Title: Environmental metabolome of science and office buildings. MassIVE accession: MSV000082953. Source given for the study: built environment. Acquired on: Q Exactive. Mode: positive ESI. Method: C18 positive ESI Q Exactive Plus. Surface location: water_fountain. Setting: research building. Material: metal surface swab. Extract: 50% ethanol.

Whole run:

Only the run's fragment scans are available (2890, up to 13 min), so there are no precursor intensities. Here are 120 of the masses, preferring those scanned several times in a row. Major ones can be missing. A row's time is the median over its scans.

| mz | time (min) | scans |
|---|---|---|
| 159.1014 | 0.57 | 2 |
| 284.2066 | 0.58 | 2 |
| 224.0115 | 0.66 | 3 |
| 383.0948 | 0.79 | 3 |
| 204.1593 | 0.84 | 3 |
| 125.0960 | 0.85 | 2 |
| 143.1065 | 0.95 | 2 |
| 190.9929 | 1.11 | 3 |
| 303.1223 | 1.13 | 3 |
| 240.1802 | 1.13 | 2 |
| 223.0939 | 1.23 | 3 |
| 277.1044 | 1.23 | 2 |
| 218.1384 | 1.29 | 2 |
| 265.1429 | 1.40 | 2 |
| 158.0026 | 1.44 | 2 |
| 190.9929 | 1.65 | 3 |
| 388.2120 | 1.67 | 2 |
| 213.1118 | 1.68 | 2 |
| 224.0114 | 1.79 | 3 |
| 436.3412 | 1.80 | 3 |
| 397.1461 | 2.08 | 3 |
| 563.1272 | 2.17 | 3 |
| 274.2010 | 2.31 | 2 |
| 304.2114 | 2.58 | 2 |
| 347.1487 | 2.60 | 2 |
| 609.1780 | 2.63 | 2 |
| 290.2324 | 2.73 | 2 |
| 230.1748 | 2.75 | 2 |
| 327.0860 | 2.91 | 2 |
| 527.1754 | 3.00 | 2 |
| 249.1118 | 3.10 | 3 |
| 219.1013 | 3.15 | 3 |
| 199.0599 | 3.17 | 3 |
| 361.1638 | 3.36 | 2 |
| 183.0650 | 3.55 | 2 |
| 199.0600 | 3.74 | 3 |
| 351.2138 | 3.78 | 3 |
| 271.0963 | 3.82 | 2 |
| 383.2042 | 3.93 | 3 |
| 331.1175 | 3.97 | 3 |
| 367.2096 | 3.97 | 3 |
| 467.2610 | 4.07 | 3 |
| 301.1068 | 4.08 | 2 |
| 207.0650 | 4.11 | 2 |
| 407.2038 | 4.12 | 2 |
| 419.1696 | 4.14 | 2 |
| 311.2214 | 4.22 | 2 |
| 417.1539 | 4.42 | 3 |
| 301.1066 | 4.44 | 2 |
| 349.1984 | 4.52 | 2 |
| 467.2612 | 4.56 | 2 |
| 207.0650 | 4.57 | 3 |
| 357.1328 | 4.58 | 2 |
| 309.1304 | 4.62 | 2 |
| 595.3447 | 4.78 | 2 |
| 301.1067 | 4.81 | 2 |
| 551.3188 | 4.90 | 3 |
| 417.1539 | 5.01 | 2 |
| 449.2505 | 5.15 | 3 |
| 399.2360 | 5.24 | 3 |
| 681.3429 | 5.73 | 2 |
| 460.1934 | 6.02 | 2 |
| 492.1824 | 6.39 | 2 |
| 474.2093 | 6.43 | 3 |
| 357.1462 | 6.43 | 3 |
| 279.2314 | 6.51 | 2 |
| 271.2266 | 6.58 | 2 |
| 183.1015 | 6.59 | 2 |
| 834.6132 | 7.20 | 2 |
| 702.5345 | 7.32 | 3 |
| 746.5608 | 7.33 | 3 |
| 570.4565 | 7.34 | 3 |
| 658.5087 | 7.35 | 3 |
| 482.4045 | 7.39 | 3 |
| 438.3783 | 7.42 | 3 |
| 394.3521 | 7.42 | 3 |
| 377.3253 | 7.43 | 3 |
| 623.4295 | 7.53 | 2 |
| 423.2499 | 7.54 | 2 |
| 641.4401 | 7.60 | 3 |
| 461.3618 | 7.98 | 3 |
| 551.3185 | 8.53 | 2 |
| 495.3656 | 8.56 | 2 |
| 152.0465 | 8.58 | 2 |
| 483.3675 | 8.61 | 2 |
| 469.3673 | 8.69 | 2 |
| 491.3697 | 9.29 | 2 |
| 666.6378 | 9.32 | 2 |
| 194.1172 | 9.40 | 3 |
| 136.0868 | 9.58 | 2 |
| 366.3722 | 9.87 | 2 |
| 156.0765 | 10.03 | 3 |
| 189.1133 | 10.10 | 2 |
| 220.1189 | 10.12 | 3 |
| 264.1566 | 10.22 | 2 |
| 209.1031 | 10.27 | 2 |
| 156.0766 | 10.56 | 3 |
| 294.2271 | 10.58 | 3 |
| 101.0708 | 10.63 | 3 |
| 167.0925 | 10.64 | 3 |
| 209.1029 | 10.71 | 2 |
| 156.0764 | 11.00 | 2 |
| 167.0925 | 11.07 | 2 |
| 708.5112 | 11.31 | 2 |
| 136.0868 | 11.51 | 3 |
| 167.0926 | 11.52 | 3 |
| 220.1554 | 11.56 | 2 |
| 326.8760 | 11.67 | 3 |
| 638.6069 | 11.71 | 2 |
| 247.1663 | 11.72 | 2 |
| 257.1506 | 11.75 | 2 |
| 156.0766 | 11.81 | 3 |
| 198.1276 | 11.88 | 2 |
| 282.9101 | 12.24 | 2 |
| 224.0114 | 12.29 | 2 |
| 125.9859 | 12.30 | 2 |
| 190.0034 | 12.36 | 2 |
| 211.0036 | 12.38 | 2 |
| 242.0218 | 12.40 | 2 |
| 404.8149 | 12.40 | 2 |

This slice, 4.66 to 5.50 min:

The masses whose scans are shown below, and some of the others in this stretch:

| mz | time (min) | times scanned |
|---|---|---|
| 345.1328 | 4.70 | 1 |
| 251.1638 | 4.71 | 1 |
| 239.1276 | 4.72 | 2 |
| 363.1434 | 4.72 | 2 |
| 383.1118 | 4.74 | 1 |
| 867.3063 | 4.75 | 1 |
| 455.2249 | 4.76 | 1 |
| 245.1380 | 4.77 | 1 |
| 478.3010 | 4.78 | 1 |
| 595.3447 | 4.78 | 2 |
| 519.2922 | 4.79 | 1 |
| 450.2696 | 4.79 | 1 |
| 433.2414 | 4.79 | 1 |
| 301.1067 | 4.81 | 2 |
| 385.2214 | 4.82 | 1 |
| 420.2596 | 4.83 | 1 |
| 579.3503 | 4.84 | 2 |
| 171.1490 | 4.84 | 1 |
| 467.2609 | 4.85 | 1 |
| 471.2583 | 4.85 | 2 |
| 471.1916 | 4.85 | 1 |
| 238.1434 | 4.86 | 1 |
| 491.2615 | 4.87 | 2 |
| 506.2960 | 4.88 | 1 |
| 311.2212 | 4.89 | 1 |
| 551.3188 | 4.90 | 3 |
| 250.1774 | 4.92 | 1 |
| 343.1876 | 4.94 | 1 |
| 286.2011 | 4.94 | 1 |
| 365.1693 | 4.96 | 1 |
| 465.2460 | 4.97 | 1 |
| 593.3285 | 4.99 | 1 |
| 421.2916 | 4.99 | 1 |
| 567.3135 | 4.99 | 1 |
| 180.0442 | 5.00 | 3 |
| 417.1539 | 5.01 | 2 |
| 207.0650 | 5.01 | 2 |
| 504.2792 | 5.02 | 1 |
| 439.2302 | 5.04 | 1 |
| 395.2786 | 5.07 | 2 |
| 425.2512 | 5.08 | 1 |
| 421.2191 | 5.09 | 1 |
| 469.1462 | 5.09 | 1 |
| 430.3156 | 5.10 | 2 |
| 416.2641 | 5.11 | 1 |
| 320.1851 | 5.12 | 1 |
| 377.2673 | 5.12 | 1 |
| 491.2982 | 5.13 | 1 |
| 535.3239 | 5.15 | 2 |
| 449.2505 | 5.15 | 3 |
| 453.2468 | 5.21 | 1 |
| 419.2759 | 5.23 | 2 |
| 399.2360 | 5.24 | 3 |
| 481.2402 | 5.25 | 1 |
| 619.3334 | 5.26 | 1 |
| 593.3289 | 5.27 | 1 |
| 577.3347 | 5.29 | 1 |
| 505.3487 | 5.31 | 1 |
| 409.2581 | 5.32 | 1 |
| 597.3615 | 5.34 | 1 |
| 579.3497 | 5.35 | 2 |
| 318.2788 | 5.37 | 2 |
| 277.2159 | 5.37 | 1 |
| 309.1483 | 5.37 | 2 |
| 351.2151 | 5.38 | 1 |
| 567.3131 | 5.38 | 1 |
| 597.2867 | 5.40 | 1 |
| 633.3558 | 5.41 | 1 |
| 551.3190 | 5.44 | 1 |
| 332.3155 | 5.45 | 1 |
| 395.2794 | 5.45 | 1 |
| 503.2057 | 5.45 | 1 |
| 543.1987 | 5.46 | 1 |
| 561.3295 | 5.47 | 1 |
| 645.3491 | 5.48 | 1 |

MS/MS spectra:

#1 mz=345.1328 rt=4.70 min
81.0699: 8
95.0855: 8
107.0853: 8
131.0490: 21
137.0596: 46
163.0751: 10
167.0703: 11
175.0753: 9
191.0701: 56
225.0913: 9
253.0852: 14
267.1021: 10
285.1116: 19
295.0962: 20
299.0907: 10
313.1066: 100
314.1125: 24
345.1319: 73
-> The ion is C19H21O6+. Confidence 0.99.
Annotated peaks:
- 81.0699: C6H9+
- 95.0855: C7H11+
- 107.0853: C8H11+
- 131.0490: C9H7O+
- 137.0596: C8H9O2+
- 163.0751: C10H11O2+
- 167.0703: C9H11O3+
- 175.0753: C11H11O2+
- 191.0701: C11H11O3+
- 225.0913: C15H13O2+
- 253.0852: C16H13O3+ loss of C3H8O3
- 267.1021: C17H15O3+ loss of C2H6O3
- 285.1116: C17H17O4+ loss of C2H4O2
- 295.0962: C18H15O4+
- 299.0907: C17H15O5+ loss of C2H6O
- 313.1066: C18H17O5+ loss of CH4O
- 345.1319: C19H21O6+ (precursor)

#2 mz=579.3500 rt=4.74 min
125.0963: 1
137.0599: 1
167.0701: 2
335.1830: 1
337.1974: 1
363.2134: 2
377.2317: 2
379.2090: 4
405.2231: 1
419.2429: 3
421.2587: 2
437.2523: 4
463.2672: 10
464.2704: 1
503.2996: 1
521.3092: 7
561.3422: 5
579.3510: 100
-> Low-mass fragments fit 167.0701 C9H11O3+, 137.0599 C8H9O2+, 125.0963 C8H13O+.

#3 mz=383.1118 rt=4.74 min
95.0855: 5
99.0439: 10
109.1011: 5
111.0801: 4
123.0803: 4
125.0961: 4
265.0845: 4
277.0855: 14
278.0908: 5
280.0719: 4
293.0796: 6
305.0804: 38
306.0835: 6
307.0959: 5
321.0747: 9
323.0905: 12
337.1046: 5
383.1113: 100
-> The ion is C21H19O7+. Confidence 1.00.
Annotated peaks:
- 95.0855: C7H11+
- 99.0439: C5H7O2+
- 111.0801: C7H11O+
- 123.0803: C8H11O+
- 277.0855: C18H13O3+
- 280.0719: C17H12O4+•
- 293.0796: C18H13O4+ loss of C3H6O3
- 305.0804: C19H13O4+ loss of C2H6O3
- 307.0959: C19H15O4+ loss of C2H4O3
- 321.0747: C19H13O5+ loss of C2H6O2
- 323.0905: C19H15O5+ loss of C2H4O2
- 383.1113: C21H19O7+ (precursor)

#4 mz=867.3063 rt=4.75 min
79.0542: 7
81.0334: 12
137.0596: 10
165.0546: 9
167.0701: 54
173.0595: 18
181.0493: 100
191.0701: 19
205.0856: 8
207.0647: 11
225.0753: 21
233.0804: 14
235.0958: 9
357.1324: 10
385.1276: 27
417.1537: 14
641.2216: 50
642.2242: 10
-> C44H51O18+; most likely C44H50O18 as [M+H]+. No structure assigned. Confidence 0.83.
Annotated peaks:
- 79.0542: C6H7+
- 81.0334: C5H5O+
- 137.0596: C8H9O2+
- 165.0546: C9H9O3+
- 167.0701: C9H11O3+
- 173.0595: C11H9O2+
- 181.0493: C9H9O4+
- 191.0701: C11H11O3+
- 205.0856: C12H13O3+
- 207.0647: C11H11O4+
- 225.0753: C11H13O5+
- 233.0804: C13H13O4+
- 235.0958: C13H15O4+
- 357.1324: C20H21O6+
- 385.1276: C21H21O7+
- 417.1537: C22H25O8+
- 641.2216: C33H37O13+
Structure candidates for C44H50O18 [M+H]+, most likely first:
- COc1cc(C(=O)C(CO)Oc2c(OC)cc(C3OCC4C(c5cc(OC)c(OC(CO)C(=O)c6cc(OC)c(O)c(OC)c6)c(OC)c5)OCC34)cc2OC)cc(OC)c1O (in silico): 13%
- none of these: 87%

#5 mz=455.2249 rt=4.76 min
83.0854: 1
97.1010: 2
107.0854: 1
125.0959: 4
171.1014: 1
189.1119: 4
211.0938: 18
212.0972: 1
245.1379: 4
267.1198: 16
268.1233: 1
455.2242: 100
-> Ion formula probably C21H36NaO9+.
Annotated peaks:
- 83.0854: C6H11+
- 97.1010: C7H13+
- 125.0959: C8H13O+
- 189.1119: C9H17O4+
- 211.0938: C9H16NaO4+
- 245.1379: C12H21O5+
- 267.1198: C12H20NaO5+
- 455.2242: C21H36NaO9+ (precursor)

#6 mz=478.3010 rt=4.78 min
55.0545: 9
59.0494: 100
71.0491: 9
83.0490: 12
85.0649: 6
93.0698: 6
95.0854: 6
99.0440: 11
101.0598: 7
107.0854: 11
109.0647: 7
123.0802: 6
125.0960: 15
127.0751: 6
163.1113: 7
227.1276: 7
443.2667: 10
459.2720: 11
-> C23H44NO9+; most likely C23H40O9 as [M+NH4]+. No structure assigned. Confidence 0.86.
Annotated peaks:
- 55.0545: C4H7+
- 59.0494: C3H7O+
- 71.0491: C4H7O+
- 83.0490: C5H7O+
- 85.0649: C5H9O+
- 93.0698: C7H9+
- 95.0854: C7H11+
- 99.0440: C5H7O2+
- 101.0598: C5H9O2+
- 107.0854: C8H11+
- 109.0647: C7H9O+
- 123.0802: C8H11O+
- 125.0960: C8H13O+
- 127.0751: C7H11O2+
- 163.1113: C11H15O+
- 227.1276: C12H19O4+

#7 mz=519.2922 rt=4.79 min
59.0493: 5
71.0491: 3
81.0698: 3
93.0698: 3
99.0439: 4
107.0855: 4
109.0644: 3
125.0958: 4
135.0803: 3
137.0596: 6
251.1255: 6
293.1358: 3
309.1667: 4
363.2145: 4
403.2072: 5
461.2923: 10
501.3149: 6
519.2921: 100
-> C27H44NaO8+; most likely C27H44O8 as [M+Na]+. No structure assigned. Confidence 0.78.
Annotated peaks:
- 59.0493: C3H7O+
- 71.0491: C4H7O+
- 81.0698: C6H9+
- 93.0698: C7H9+
- 99.0439: C5H7O2+
- 107.0855: C8H11+
- 109.0644: C7H9O+
- 125.0958: C8H13O+
- 135.0803: C9H11O+
- 137.0596: C8H9O2+
- 251.1255: C12H20NaO4+
- 293.1358: C14H22NaO5+
- 309.1667: C15H26NaO5+
- 363.2145: C19H32NaO5+
- 519.2921: C27H44NaO8+ (precursor)

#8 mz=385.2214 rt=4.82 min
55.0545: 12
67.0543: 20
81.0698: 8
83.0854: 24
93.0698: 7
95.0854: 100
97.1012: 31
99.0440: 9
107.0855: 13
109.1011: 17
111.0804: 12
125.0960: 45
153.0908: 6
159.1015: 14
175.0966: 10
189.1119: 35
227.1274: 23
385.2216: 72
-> Ion formula probably C20H33O7+. Another ion of the same compound would help confirm this. Confidence 0.90.
Annotated peaks:
- 55.0545: C4H7+
- 67.0543: C5H7+
- 81.0698: C6H9+
- 83.0854: C6H11+
- 93.0698: C7H9+
- 95.0854: C7H11+
- 97.1012: C7H13+
- 99.0440: C5H7O2+
- 107.0855: C8H11+
- 109.1011: C8H13+
- 111.0804: C7H11O+
- 125.0960: C8H13O+
- 153.0908: C9H13O2+
- 159.1015: C8H15O3+
- 175.0966: C8H15O4+
- 189.1119: C9H17O4+
- 227.1274: C12H19O4+
- 385.2216: C20H33O7+ (precursor)

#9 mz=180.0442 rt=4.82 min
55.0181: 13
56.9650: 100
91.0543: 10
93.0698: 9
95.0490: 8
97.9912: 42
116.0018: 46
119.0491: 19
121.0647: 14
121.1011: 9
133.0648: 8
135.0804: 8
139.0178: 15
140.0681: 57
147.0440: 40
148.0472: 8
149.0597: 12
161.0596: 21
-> Low-mass fragments fit 55.0181 C3H3O+.

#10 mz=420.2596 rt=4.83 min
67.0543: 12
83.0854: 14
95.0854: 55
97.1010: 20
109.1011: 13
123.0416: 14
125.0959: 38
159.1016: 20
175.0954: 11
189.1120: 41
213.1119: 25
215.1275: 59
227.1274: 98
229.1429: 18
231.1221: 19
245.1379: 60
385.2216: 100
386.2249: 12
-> Ion formula probably C20H38NO8+.
Annotated peaks:
- 67.0543: C5H7+
- 83.0854: C6H11+
- 95.0854: C7H11+
- 97.1010: C7H13+
- 109.1011: C8H13+
- 125.0959: C8H13O+
- 159.1016: C8H15O3+
- 175.0954: C8H15O4+
- 189.1120: C9H17O4+
- 213.1119: C11H17O4+
- 215.1275: C11H19O4+
- 227.1274: C12H19O4+
- 229.1429: C12H21O4+
- 231.1221: C11H19O5+
- 245.1379: C12H21O5+
- 385.2216: C20H33O7+ loss of H2O + NH3

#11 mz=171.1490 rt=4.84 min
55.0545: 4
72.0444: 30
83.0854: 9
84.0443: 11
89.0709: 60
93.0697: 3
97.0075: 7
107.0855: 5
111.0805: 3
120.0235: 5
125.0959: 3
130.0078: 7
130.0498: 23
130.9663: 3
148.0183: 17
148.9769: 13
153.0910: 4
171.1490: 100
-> C9H19N2O+; most likely C9H18N2O as [M+H]+. No structure assigned. Confidence 0.90.
Annotated peaks:
- 55.0545: C4H7+
- 72.0444: C3H6NO+ loss of C6H13N
- 83.0854: C6H11+ loss of C3H8N2O
- 84.0443: C4H6NO+ loss of C5H13N
- 89.0709: C3H9N2O+ loss of C6H10
- 93.0697: C7H9+
- 107.0855: C8H11+
- 111.0805: C7H11O+ loss of C2H8N2
- 125.0959: C8H13O+ loss of CH6N2
- 171.1490: C9H19N2O+ (precursor)
Structure candidates for C9H18N2O [M+H]+, most likely first:
- 3-Cyclohexyl-1,1-dimethylurea, CN(C)C(=O)NC1CCCCC1: 14%
- none of these: 86%

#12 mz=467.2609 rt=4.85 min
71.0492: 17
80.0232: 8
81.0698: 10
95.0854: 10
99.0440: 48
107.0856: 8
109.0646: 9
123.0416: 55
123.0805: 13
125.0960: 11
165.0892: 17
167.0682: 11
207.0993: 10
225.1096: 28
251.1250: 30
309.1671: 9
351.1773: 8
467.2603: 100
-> Ion formula probably C23H40NaO8+. Another ion of the same compound would help confirm this. Confidence 0.68.
Annotated peaks:
- 71.0492: C4H7O+
- 81.0698: C6H9+
- 95.0854: C7H11+
- 99.0440: C5H7O2+
- 107.0856: C8H11+
- 109.0646: C7H9O+
- 123.0416: C5H8NaO2+
- 123.0805: C8H11O+
- 125.0960: C8H13O+
- 165.0892: C8H14NaO2+
- 167.0682: C7H12NaO3+
- 207.0993: C10H16NaO3+
- 225.1096: C10H18NaO4+
- 251.1250: C12H20NaO4+
- 309.1671: C15H26NaO5+
- 351.1773: C17H28NaO6+
- 467.2603: C23H40NaO8+ (precursor)

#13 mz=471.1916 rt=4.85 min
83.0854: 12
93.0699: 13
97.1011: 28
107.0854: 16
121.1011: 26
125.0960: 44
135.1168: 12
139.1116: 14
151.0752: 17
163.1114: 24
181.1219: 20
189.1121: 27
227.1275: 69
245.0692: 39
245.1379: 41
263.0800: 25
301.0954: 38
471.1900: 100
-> Ranked ion formulas (unconfirmed): C25H28FN2O6+, score 0.25. Low-mass fragments fit 163.1114 C11H15O+, 151.0752 C9H11O2+, 139.1116 C9H15O+, 135.1168 C10H15+, 125.0960 C8H13O+, 121.1011 C9H13+, 107.0854 C8H11+, 97.1011 C7H13+, 93.0699 C7H9+, 83.0854 C6H11+.

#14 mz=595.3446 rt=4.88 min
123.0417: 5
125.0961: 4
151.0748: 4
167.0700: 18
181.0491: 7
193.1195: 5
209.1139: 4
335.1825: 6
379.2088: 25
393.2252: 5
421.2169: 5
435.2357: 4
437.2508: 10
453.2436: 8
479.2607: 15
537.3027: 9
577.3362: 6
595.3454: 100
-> C30H52NaO10+; most likely C30H52O10 as [M+Na]+. No structure assigned. Confidence 0.79.
Annotated peaks:
- 123.0417: C5H8NaO2+
- 125.0961: C8H13O+
- 151.0748: C9H11O2+
- 167.0700: C9H11O3+
- 181.0491: C9H9O4+
- 193.1195: C10H18NaO2+
- 209.1139: C10H18NaO3+
- 335.1825: C17H28NaO5+
- 379.2088: C19H32NaO6+
- 393.2252: C20H34NaO6+
- 435.2357: C22H36NaO7+
- 437.2508: C22H38NaO7+
- 479.2607: C24H40NaO8+
- 537.3027: C27H46NaO9+ loss of C3H6O
- 595.3454: C30H52NaO10+ (precursor)

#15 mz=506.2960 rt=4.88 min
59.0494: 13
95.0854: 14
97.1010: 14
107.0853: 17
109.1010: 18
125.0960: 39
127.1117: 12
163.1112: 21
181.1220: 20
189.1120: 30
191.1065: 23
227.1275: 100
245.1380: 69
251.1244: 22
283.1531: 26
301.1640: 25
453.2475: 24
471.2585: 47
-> Ion formula probably C24H44NO10+. Confidence 0.88.
Annotated peaks:
- 59.0494: C3H7O+
- 95.0854: C7H11+
- 97.1010: C7H13+
- 107.0853: C8H11+
- 109.1010: C8H13+
- 125.0960: C8H13O+
- 127.1117: C8H15O+
- 163.1112: C11H15O+
- 181.1220: C11H17O2+
- 189.1120: C9H17O4+
- 191.1065: C12H15O2+
- 227.1275: C12H19O4+
- 245.1380: C12H21O5+
- 283.1531: C15H23O5+
- 301.1640: C15H25O6+
- 453.2475: C24H37O8+ loss of 2 H2O + NH3
- 471.2585: C24H39O9+ loss of H2O + NH3

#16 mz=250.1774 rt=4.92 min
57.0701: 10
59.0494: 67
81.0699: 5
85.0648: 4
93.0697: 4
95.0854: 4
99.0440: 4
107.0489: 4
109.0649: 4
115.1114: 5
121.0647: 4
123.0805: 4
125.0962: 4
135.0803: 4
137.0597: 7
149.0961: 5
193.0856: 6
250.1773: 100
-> Tentatively 13-aminotridec-8-enoic acid, NCCCCC=CCCCCCCC(=O)O or a related isomer (C13H25NO2, [M+Na]+). Confidence 0.58. Likely class: Fatty Acyls. Another ion of the same compound would help confirm this.
Annotated peaks:
- 57.0701: C4H9+
- 59.0494: C3H7O+
- 81.0699: C6H9+
- 85.0648: C5H9O+
- 93.0697: C7H9+
- 95.0854: C7H11+
- 99.0440: C5H7O2+
- 107.0489: C7H7O+
- 109.0649: C7H9O+
- 115.1114: C7H15O+
- 121.0647: C8H9O+
- 123.0805: C8H11O+
- 125.0962: C8H13O+
- 135.0803: C9H11O+
- 149.0961: C10H13O+
- 250.1773: C13H25NNaO2+ (precursor)

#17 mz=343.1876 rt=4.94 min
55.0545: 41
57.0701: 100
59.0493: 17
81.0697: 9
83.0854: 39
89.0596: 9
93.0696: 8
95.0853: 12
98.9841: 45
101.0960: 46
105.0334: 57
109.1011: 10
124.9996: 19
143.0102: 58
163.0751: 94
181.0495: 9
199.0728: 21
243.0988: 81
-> Tentatively bis(2-butoxyethyl) 2-hydroxyethyl phosphate, CCCCOCCOP(=O)(OCCO)OCCOCCCC or a related isomer (C14H31O7P, [M+H]+). Confidence 0.52. Likely class: Organic phosphoric acids and derivatives.
Annotated peaks:
- 55.0545: C4H7+
- 57.0701: C4H9+
- 59.0493: C3H7O+
- 81.0697: C6H9+
- 83.0854: C6H11+
- 89.0596: C4H9O2+
- 93.0696: C7H9+
- 95.0853: C7H11+
- 98.9841: H4O4P+
- 101.0960: C6H13O+
- 105.0334: C7H5O+
- 109.1011: C8H13+
- 124.9996: C2H6O4P+
- 143.0102: C2H8O5P+
- 163.0751: C10H11O2+
- 199.0728: C6H16O5P+
- 243.0988: C8H20O6P+
Structure candidates for C14H31O7P [M+H]+, most likely first:
- bis(2-butoxyethyl) 2-hydroxyethyl phosphate, CCCCOCCOP(=O)(OCCO)OCCOCCCC: 23%
- CCCCOCCOCCOP(=O)(O)OCCOCCCC (in silico): 5%
- none of these: 72%

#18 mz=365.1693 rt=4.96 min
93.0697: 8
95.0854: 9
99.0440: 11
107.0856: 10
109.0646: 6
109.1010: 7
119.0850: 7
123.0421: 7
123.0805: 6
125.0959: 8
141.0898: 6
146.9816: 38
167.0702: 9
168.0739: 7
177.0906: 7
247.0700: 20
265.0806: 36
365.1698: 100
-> Comes out with scan 17, and the two masses fit one molecule, C14H31O7P, as [M+H]+ there and [M+Na]+ here. The ion is then C14H31NaO7P+.
Annotated peaks:
- 93.0697: C7H9+
- 95.0854: C7H11+
- 99.0440: C5H7O2+
- 107.0856: C8H11+
- 109.0646: C7H9O+
- 109.1010: C8H13+
- 119.0850: C9H11+
- 123.0805: C8H11O+
- 125.0959: C8H13O+
- 141.0898: C8H13O2+
- 146.9816: C2H5NaO4P+
- 167.0702: C9H11O3+
- 177.0906: C11H13O2+
- 247.0700: C8H17NaO5P+
- 265.0806: C8H19NaO6P+
- 365.1698: C14H31NaO7P+ (precursor)
Structure candidates for C14H31O7P [M+Na]+, most likely first:
- bis(2-butoxyethyl) 2-hydroxyethyl phosphate, CCCCOCCOP(=O)(OCCO)OCCOCCCC: 49%
- none of these: 51%

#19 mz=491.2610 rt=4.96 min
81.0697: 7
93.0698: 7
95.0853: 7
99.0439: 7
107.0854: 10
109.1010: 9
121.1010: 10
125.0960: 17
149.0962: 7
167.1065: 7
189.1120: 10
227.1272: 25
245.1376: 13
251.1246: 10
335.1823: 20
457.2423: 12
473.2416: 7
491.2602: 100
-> C25H40NaO8+; most likely C25H40O8 as [M+Na]+. No structure assigned. Confidence 0.76.
Annotated peaks:
- 81.0697: C6H9+
- 93.0698: C7H9+
- 95.0853: C7H11+
- 99.0439: C5H7O2+
- 107.0854: C8H11+
- 109.1010: C8H13+
- 121.1010: C9H13+
- 125.0960: C8H13O+
- 149.0962: C10H13O+
- 167.1065: C10H15O2+
- 189.1120: C9H17O4+
- 227.1272: C12H19O4+
- 245.1376: C12H21O5+
- 251.1246: C12H20NaO4+
- 335.1823: C17H28NaO5+
- 491.2602: C25H40NaO8+ (precursor)

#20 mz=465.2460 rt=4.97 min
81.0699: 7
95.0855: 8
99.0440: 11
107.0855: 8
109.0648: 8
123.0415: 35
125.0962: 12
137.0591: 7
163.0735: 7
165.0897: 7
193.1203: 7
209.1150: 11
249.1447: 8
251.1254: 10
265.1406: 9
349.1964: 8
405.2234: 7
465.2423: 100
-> Low-mass fragments fit 125.0962 C8H13O+, 109.0648 C7H9O+, 107.0855 C8H11+, 99.0440 C5H7O2+, 95.0855 C7H11+, 81.0699 C6H9+.

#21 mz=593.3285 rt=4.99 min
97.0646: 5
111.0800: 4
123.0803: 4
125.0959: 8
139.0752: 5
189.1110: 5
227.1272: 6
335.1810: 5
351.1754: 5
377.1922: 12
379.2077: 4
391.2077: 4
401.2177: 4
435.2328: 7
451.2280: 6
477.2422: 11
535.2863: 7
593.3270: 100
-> Ion formula probably C30H50NaO10+. Confidence 0.60.
Annotated peaks:
- 97.0646: C6H9O+
- 111.0800: C7H11O+
- 123.0803: C8H11O+
- 125.0959: C8H13O+
- 139.0752: C8H11O2+
- 189.1110: C9H17O4+
- 227.1272: C12H19O4+
- 377.1922: C19H30NaO6+
- 379.2077: C19H32NaO6+
- 391.2077: C20H32NaO6+
- 401.2177: C20H33O8+
- 535.2863: C27H44NaO9+ loss of C3H6O
- 593.3270: C30H50NaO10+ (precursor)

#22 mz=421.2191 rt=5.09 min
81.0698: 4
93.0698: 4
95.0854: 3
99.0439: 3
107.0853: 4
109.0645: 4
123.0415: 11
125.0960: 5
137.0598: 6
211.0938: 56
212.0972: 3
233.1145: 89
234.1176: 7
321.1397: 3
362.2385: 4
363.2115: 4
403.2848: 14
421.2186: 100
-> C21H34NaO7+; most likely C21H34O7 as [M+Na]+. No structure assigned. Confidence 0.96.
Annotated peaks:
- 81.0698: C6H9+
- 93.0698: C7H9+
- 107.0853: C8H11+
- 109.0645: C7H9O+
- 123.0415: C5H8NaO2+
- 125.0960: C8H13O+
- 137.0598: C8H9O2+
- 211.0938: C9H16NaO4+
- 233.1145: C12H18NaO3+
- 421.2186: C21H34NaO7+ (precursor)

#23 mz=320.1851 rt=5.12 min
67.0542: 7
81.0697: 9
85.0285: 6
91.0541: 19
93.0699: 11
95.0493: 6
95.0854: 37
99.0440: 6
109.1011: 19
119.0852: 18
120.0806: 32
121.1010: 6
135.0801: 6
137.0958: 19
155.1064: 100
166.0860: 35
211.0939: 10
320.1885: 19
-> C18H26NO4+; most likely C18H25NO4 as [M+H]+. No structure assigned. Confidence 0.94.
Annotated peaks:
- 67.0542: C5H7+
- 81.0697: C6H9+
- 85.0285: C4H5O2+
- 91.0541: C7H7+
- 93.0699: C7H9+
- 95.0493: C6H7O+
- 95.0854: C7H11+
- 99.0440: C5H7O2+
- 109.1011: C8H13+
- 119.0852: C9H11+
- 120.0806: C8H10N+
- 121.1010: C9H13+
- 135.0801: C9H11O+
- 137.0958: C9H13O+
- 155.1064: C9H15O2+
- 166.0860: C9H12NO2+
- 320.1885: C18H26NO4+ (precursor)

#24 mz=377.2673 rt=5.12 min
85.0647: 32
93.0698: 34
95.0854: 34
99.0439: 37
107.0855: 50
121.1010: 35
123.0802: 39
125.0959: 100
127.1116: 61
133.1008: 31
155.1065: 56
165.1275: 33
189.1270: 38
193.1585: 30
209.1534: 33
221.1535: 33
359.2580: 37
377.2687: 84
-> Level 4: C23H37O4+.
Annotated peaks:
- 85.0647: C5H9O+
- 93.0698: C7H9+
- 95.0854: C7H11+
- 99.0439: C5H7O2+
- 107.0855: C8H11+
- 121.1010: C9H13+
- 123.0802: C8H11O+
- 125.0959: C8H13O+
- 127.1116: C8H15O+
- 133.1008: C10H13+
- 155.1065: C9H15O2+
- 165.1275: C11H17O+
- 189.1270: C13H17O+
- 193.1585: C13H21O+
- 209.1534: C13H21O2+
- 221.1535: C14H21O2+
- 359.2580: C23H35O3+ loss of H2O
- 377.2687: C23H37O4+ (precursor)

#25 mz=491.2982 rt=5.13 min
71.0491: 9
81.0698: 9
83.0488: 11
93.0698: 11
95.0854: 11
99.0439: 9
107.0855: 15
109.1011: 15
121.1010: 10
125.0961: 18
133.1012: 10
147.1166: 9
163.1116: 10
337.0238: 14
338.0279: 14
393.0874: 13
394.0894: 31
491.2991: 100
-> Low-mass fragments fit 163.1116 C11H15O+, 147.1166 C11H15+, 133.1012 C10H13+, 125.0961 C8H13O+, 121.1010 C9H13+, 109.1011 C8H13+, 107.0855 C8H11+, 99.0439 C5H7O2+, 95.0854 C7H11+, 93.0698 C7H9+, 83.0488 C5H7O+, 81.0698 C6H9+, 71.0491 C4H7O+.

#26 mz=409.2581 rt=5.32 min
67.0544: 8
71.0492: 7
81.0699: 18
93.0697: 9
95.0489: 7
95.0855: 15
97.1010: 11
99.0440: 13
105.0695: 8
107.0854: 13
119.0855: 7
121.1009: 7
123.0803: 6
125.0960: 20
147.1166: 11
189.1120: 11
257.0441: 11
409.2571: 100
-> Ion formula probably C23H37O6+. Another ion of the same compound would help confirm this. Confidence 0.74.
Annotated peaks:
- 67.0544: C5H7+
- 71.0492: C4H7O+
- 81.0699: C6H9+
- 93.0697: C7H9+
- 95.0489: C6H7O+
- 95.0855: C7H11+
- 97.1010: C7H13+
- 99.0440: C5H7O2+
- 105.0695: C8H9+
- 107.0854: C8H11+
- 119.0855: C9H11+
- 121.1009: C9H13+
- 123.0803: C8H11O+
- 125.0960: C8H13O+
- 147.1166: C11H15+
- 189.1120: C9H17O4+
- 409.2571: C23H37O6+ (precursor)

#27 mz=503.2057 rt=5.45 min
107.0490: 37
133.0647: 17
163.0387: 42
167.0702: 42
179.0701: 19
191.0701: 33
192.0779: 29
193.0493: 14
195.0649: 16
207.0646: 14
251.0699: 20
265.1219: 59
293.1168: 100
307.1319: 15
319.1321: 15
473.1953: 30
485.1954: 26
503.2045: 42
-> The ion is C30H31O7+. Confidence 0.95.
Annotated peaks:
- 107.0490: C7H7O+
- 133.0647: C9H9O+
- 163.0387: C9H7O3+
- 167.0702: C9H11O3+
- 179.0701: C10H11O3+
- 191.0701: C11H11O3+
- 192.0779: C11H12O3+•
- 193.0493: C10H9O4+
- 195.0649: C10H11O4+
- 207.0646: C11H11O4+
- 251.0699: C16H11O3+
- 265.1219: C18H17O2+
- 293.1168: C19H17O3+
- 307.1319: C20H19O3+
- 319.1321: C21H19O3+
- 473.1953: C29H29O6+ loss of CH2O
- 485.1954: C30H29O6+ loss of H2O
- 503.2045: C30H31O7+ (precursor)

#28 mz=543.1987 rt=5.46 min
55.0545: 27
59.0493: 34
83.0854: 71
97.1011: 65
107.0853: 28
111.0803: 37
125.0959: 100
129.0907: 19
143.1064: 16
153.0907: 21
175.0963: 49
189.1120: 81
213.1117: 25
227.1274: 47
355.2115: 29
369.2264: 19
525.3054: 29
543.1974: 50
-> Ranked ion formulas (unconfirmed): C25H36O11P+, score 0.17. Low-mass fragments fit 143.1064 C8H15O2+, 129.0907 C7H13O2+, 125.0959 C8H13O+, 111.0803 C7H11O+, 107.0853 C8H11+, 97.1011 C7H13+, 83.0854 C6H11+, 59.0493 C3H7O+, 55.0545 C4H7+.

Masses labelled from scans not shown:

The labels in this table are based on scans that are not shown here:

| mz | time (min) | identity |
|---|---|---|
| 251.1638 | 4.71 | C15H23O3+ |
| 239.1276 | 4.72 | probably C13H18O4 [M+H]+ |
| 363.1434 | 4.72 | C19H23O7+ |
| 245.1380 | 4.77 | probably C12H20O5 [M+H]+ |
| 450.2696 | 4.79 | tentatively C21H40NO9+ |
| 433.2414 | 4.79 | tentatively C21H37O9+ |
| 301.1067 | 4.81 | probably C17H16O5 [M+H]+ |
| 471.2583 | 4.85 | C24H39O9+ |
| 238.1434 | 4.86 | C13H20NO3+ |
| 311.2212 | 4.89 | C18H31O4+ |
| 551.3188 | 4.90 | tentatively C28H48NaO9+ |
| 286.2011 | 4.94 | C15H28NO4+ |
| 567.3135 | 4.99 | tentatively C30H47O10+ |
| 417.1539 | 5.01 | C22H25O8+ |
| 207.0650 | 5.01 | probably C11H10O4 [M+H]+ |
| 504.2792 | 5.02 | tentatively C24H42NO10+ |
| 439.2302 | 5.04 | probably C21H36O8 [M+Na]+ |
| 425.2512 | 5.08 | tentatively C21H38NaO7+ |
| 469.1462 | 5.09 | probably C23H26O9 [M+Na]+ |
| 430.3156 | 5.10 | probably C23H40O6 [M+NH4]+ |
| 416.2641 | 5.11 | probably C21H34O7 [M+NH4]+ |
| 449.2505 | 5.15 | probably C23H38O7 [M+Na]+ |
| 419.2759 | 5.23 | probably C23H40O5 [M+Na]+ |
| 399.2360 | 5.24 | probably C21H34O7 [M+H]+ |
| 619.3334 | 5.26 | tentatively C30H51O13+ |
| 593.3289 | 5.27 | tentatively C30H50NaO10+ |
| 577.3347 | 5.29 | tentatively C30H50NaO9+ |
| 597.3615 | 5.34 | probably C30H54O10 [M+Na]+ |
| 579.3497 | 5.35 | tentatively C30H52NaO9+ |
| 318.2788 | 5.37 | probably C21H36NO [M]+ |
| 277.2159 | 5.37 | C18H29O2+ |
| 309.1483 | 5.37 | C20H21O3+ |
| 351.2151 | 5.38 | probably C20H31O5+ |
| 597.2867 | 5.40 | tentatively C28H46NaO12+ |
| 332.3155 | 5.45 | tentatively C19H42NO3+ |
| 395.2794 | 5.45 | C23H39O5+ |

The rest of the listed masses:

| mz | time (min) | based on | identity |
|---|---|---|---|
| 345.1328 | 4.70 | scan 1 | C19H21O6+ |
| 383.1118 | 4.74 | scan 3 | C21H19O7+ |
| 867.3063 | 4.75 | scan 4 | probably C44H50O18 [M+H]+ |
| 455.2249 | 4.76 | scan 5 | tentatively C21H36NaO9+ |
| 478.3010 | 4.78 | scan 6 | probably C23H40O9 [M+NH4]+ |
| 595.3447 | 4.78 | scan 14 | probably C30H52O10 [M+Na]+ |
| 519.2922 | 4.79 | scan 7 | probably C27H44O8 [M+Na]+ |
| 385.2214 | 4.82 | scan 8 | tentatively C20H33O7+ |
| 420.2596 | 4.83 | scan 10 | tentatively C20H38NO8+ |
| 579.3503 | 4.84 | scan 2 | unlabelled |
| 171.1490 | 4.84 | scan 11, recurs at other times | probably C9H18N2O [M+H]+ (perhaps background, or a peak's tail) |
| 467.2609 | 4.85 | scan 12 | tentatively C23H40NaO8+ |
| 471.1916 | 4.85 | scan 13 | unlabelled |
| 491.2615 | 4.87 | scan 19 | probably C25H40O8 [M+Na]+ |
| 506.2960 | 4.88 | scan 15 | tentatively C24H44NO10+ |
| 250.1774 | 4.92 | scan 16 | tentatively 13-aminotridec-8-enoic acid or an isomer, C13H25NO2 [M+Na]+ |
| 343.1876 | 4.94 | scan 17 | tentatively bis(2-butoxyethyl) 2-hydroxyethyl phosphate or an isomer, C14H31O7P [M+H]+, usually a lab contaminant |
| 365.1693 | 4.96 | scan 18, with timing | probably [M+Na]+ of the molecule that gives 343.1876 (tentatively bis(2-butoxyethyl) 2-hydroxyethyl phosphate or an isomer), usually a lab contaminant |
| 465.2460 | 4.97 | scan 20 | unlabelled |
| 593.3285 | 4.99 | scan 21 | tentatively C30H50NaO10+ |
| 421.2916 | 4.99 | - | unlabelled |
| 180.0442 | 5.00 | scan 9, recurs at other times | unlabelled (perhaps background, or a peak's tail) |
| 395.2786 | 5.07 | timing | probably [M+H-H2O]+ of the molecule that gives 430.3156 (C23H40O6) |
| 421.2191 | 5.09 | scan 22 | probably C21H34O7 [M+Na]+ |
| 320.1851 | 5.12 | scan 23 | probably C18H25NO4 [M+H]+ |
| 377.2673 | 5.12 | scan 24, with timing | probably [M+H-2H2O]+ of the molecule that gives 430.3156 (C23H40O6) |
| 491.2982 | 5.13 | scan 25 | unlabelled |
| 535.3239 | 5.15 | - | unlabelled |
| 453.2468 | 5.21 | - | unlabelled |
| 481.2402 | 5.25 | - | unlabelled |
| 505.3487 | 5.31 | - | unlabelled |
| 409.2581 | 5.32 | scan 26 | tentatively C23H37O6+ |
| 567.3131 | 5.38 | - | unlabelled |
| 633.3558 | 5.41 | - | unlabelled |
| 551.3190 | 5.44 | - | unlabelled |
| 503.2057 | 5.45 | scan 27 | C30H31O7+ |
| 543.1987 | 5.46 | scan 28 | unlabelled |
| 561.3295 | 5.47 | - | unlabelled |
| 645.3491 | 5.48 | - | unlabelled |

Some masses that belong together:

- At 4.94 min, 2 masses probably come from one molecule, tentatively bis(2-butoxyethyl) 2-hydroxyethyl phosphate or an isomer (C14H31O7P), usually a lab contaminant: 343.1876 [M+H]+ and 365.1693 [M+Na]+.
- At 5.10 min, 3 masses probably come from one molecule, C23H40O6: 430.3156 [M+NH4]+, 395.2786 [M+H-H2O]+ and 377.2673 [M+H-2H2O]+.